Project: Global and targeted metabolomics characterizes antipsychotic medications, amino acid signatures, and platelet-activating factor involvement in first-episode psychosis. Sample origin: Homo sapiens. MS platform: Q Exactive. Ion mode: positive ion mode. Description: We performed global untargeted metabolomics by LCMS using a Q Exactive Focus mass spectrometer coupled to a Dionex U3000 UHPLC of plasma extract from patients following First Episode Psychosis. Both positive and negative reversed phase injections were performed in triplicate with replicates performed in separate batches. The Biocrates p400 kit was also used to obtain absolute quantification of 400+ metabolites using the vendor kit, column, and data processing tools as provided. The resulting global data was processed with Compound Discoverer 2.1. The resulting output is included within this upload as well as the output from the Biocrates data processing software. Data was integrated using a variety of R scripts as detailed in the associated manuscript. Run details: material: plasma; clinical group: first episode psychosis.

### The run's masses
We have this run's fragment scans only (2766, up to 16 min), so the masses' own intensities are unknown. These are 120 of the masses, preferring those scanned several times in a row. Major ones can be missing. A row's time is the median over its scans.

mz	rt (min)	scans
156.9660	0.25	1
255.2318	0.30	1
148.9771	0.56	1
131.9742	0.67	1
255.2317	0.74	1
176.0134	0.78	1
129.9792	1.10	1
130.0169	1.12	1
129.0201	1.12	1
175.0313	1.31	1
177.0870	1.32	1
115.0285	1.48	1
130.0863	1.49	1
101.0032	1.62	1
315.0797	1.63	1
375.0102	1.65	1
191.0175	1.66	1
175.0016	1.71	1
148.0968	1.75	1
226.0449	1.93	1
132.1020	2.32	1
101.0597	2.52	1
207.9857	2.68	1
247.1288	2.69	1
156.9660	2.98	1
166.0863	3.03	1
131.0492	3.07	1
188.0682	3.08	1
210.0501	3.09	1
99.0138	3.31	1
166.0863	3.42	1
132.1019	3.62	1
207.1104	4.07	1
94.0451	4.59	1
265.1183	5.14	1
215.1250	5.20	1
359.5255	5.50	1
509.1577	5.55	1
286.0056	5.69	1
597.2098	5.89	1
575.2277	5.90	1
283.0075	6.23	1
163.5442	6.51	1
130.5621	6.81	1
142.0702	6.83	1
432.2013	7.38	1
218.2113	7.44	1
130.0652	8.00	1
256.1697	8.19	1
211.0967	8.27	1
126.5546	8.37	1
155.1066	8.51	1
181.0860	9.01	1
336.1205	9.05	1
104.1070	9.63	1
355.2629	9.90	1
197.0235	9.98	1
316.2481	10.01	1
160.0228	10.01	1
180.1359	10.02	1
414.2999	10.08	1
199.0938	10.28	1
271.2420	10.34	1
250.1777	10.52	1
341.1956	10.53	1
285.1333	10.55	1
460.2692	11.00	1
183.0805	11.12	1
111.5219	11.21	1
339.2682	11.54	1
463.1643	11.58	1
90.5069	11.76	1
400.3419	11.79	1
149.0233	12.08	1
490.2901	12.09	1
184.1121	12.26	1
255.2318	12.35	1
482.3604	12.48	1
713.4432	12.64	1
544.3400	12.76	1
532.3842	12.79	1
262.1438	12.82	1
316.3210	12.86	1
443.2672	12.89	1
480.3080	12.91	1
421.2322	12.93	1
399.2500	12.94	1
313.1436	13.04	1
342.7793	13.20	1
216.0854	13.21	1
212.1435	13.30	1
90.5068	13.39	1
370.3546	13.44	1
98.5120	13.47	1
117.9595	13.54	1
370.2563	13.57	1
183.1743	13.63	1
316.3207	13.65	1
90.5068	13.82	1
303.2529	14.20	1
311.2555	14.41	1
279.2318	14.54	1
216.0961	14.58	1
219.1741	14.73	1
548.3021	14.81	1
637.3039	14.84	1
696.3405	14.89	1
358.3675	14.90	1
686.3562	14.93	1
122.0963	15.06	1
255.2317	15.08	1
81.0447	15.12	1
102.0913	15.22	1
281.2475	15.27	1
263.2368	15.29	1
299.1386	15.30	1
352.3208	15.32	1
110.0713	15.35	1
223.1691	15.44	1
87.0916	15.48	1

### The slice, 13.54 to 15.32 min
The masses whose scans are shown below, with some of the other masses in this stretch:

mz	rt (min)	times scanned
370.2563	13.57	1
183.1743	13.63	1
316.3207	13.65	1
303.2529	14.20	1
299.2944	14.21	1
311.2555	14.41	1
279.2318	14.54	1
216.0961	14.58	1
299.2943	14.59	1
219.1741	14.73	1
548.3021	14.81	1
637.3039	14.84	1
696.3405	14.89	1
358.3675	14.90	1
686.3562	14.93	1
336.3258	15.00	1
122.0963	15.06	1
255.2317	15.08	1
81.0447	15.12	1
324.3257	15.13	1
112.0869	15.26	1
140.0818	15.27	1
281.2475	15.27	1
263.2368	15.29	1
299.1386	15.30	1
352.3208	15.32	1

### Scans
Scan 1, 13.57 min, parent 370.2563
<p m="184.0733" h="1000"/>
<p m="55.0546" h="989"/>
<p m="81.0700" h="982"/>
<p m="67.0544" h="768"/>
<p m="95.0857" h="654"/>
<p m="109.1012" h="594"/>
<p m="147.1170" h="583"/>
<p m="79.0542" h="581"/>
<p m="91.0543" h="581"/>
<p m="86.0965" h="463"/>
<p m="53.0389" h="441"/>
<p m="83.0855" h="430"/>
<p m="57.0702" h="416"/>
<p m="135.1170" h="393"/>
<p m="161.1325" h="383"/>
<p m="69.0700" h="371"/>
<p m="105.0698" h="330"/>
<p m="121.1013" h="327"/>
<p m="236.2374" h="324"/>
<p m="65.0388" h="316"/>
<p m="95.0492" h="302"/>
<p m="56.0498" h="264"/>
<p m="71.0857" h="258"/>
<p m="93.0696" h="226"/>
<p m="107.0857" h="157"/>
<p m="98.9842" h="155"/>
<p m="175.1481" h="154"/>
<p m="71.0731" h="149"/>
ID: Low-mass fragments fit 161.1325 C12H17+, 147.1170 C11H15+, 135.1170 C10H15+, 121.1013 C9H13+, 109.1012 C8H13+, 107.0857 C8H11+, 105.0698 C8H9+, 95.0857 C7H11+, 95.0492 C6H7O+, 93.0696 C7H9+, 91.0543 C7H7+, 86.0965 C5H12N+, 83.0855 C6H11+, 81.0700 C6H9+, 79.0542 C6H7+, 71.0857 C5H11+, 69.0700 C5H9+, 67.0544 C5H7+, 65.0388 C5H5+, 57.0702 C4H9+, 56.0498 C3H6N+, 55.0546 C4H7+, 53.0389 C4H5+.

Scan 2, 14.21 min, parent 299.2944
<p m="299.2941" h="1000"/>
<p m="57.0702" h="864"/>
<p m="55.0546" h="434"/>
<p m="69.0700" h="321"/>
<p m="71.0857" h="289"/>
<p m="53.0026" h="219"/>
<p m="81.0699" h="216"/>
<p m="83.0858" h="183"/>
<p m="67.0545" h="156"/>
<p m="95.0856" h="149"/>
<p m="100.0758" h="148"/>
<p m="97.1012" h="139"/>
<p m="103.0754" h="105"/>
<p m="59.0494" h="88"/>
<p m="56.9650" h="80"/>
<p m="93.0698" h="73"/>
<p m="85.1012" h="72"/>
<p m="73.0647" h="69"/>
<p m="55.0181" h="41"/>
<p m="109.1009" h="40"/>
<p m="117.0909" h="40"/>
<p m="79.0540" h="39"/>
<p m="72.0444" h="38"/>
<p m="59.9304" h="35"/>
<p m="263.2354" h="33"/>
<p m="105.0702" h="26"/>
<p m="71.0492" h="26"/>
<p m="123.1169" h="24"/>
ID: C19H39O2+; most likely C19H38O2 as [M+H]+. No structure assigned. Likely class: Fatty Acyls.
Fragment ions:
- 55.0181: C3H3O+
- 55.0546: C4H7+
- 57.0702: C4H9+
- 59.0494: C3H7O+
- 67.0545: C5H7+
- 69.0700: C5H9+
- 71.0857: C5H11+
- 73.0647: C4H9O+
- 79.0540: C6H7+
- 81.0699: C6H9+
- 83.0858: C6H11+
- 85.1012: C6H13+
- 93.0698: C7H9+
- 95.0856: C7H11+
- 97.1012: C7H13+
- 103.0754: C5H11O2+ loss of C14H28
- 109.1009: C8H13+
- 117.0909: C6H13O2+ loss of C13H26
- 299.2941: precursor

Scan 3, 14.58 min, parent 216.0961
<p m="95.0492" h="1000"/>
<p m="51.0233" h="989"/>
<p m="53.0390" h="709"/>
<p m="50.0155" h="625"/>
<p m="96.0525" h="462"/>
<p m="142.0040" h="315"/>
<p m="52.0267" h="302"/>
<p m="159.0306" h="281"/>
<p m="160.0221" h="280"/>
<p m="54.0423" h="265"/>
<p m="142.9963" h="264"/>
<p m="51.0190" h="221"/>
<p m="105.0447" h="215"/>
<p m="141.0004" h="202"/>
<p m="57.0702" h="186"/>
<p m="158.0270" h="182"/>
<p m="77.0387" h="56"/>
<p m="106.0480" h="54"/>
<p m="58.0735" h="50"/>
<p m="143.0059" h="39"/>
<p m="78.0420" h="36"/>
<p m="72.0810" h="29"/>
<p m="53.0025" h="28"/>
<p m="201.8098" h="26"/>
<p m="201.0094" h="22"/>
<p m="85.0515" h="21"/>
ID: Not annotated.

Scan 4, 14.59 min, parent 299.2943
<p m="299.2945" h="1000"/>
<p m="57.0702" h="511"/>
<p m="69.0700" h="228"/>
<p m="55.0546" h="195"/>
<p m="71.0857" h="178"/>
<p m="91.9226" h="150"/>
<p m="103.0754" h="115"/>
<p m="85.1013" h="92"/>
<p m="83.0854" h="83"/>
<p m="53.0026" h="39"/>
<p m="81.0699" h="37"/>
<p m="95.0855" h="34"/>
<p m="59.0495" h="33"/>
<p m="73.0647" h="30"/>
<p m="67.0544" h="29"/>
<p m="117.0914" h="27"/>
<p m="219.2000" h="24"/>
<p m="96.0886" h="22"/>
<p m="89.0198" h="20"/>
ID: Composition C19H39O2+; not identified further. Likely class: Fatty Acyls.
Fragment ions:
- 55.0546: C4H7+
- 57.0702: C4H9+
- 59.0495: C3H7O+
- 67.0544: C5H7+
- 69.0700: C5H9+
- 71.0857: C5H11+
- 73.0647: C4H9O+
- 81.0699: C6H9+
- 83.0854: C6H11+
- 85.1013: C6H13+
- 95.0855: C7H11+
- 103.0754: C5H11O2+ loss of C14H28
- 117.0914: C6H13O2+ loss of C13H26
- 299.2945: precursor

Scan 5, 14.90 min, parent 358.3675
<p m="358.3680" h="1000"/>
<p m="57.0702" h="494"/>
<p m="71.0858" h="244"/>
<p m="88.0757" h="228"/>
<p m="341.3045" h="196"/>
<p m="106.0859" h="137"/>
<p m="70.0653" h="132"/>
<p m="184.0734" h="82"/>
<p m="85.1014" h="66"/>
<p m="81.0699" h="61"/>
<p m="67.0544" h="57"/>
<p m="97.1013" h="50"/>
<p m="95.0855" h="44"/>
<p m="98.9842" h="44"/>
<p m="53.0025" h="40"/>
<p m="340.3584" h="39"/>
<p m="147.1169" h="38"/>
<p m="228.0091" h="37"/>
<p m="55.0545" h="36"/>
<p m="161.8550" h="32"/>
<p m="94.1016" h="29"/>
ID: Composition C22H48NO2+; not identified further.
Fragment ions:
- 55.0545: C4H7+
- 57.0702: C4H9+
- 67.0544: C5H7+
- 71.0858: C5H11+
- 81.0699: C6H9+
- 85.1014: C6H13+
- 95.0855: C7H11+
- 97.1013: C7H13+
- 340.3584: C22H46NO+ loss of H2O
- 358.3680: precursor

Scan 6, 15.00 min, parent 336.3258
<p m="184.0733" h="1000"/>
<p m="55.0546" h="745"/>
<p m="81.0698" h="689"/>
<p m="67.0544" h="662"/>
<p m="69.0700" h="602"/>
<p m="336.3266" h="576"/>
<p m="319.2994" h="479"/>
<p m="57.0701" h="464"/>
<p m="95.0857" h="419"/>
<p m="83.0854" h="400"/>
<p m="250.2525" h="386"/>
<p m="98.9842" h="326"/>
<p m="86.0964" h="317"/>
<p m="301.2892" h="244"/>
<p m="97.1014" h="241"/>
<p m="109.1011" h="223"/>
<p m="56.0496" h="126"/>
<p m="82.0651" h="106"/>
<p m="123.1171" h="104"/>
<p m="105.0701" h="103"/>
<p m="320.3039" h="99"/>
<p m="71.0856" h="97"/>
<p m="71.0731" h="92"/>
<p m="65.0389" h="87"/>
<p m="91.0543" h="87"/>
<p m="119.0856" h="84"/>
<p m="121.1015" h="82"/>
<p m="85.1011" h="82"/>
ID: Losses from the precursor: NH3 to 319.2994, H2O + NH3 to 301.2892. Low-mass fragments fit 123.1171 C9H15+, 121.1015 C9H13+, 119.0856 C9H11+, 109.1011 C8H13+, 105.0701 C8H9+, 97.1014 C7H13+, 95.0857 C7H11+, 91.0543 C7H7+, 86.0964 C5H12N+, 85.1011 C6H13+, 83.0854 C6H11+, 82.0651 C5H8N+, 81.0698 C6H9+, 71.0856 C5H11+, 69.0700 C5H9+, 67.0544 C5H7+, 65.0389 C5H5+, 57.0701 C4H9+, 56.0496 C3H6N+, 55.0546 C4H7+.

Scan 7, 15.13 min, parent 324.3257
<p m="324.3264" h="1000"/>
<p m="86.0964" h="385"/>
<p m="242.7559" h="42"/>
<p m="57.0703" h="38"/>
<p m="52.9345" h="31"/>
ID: Composition C21H42NO+; not identified further.
Fragment ions:
- 57.0703: C4H9+
- 86.0964: C5H12N+
- 324.3264: precursor

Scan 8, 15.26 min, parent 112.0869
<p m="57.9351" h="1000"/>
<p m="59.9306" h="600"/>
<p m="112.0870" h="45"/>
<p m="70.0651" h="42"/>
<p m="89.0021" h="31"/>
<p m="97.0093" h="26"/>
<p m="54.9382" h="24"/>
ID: C5H10N3+; most likely C5H9N3 as [M+H]+. No structure assigned. Some main peaks are unassigned, so the spectrum may be mixed.

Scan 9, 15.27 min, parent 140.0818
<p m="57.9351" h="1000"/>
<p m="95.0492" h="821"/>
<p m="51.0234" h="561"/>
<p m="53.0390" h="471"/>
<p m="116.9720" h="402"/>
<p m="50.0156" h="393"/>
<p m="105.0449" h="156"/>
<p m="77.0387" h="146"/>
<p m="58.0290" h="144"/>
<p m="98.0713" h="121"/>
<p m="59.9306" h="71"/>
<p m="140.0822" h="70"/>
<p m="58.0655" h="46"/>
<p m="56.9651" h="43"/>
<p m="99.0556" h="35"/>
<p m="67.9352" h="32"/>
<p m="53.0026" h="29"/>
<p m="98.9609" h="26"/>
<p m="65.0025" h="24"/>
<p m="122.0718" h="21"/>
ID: Composition C6H10N3O+; not identified further.

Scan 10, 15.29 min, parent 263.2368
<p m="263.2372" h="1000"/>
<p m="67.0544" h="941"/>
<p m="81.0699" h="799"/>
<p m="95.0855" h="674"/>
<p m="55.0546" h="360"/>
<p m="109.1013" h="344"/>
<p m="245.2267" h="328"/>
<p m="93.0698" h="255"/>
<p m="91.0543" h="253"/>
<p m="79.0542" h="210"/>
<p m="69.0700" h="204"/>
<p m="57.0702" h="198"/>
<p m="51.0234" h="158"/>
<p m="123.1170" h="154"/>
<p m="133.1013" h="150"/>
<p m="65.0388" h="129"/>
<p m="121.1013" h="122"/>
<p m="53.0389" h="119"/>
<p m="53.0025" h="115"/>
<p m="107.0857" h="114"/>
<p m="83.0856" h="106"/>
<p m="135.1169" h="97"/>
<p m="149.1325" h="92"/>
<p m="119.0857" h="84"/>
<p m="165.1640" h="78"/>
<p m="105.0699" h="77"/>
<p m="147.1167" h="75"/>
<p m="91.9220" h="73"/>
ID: Composition C18H31O+; not identified further. Likely class: Fatty Acyls.
Fragment ions:
- 51.0234: C4H3+
- 53.0025: C3HO+
- 53.0389: C4H5+
- 55.0546: C4H7+
- 57.0702: C4H9+
- 65.0388: C5H5+ loss of C13H26O
- 67.0544: C5H7+ loss of C13H24O
- 69.0700: C5H9+ loss of C13H22O
- 79.0542: C6H7+ loss of C12H24O
- 81.0699: C6H9+ loss of C12H22O
- 83.0856: C6H11+ loss of C12H20O
- 91.0543: C7H7+ loss of C11H24O
- 93.0698: C7H9+ loss of C11H22O
- 95.0855: C7H11+ loss of C11H20O
- 105.0699: C8H9+ loss of C10H22O
- 107.0857: C8H11+ loss of C10H20O
- 109.1013: C8H13+ loss of C10H18O
- 119.0857: C9H11+ loss of C9H20O
- 121.1013: C9H13+ loss of C9H18O
- 123.1170: C9H15+ loss of C9H16O
- 133.1013: C10H13+ loss of C8H18O
- 135.1169: C10H15+ loss of C8H16O
- 147.1167: C11H15+ loss of C7H16O
- 149.1325: C11H17+ loss of C7H14O
- 165.1640: C12H21+ loss of C6H10O
- 245.2267: C18H29+ loss of H2O
- 263.2372: precursor

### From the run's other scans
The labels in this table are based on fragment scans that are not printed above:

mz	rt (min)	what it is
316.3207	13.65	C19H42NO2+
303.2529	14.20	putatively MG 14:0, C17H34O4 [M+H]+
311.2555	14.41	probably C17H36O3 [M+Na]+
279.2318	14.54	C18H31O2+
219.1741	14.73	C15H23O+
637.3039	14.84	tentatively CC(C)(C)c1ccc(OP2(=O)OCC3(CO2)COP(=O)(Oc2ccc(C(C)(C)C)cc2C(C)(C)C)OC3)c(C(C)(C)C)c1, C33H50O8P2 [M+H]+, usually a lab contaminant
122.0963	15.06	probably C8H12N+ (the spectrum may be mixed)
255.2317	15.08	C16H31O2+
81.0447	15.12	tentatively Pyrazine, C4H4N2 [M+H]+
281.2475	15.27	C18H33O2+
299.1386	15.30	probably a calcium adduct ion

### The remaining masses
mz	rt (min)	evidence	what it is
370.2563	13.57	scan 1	unknown
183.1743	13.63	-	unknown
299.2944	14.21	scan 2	probably C19H38O2 [M+H]+
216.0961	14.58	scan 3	unknown
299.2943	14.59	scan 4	C19H39O2+
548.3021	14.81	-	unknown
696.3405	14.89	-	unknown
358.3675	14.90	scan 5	C22H48NO2+
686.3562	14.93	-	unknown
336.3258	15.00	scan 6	unknown
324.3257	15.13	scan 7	C21H42NO+
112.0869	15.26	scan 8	probably C5H9N3 [M+H]+ (the spectrum may be mixed)
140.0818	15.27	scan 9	probably C6H10N3O+
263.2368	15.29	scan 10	C18H31O+
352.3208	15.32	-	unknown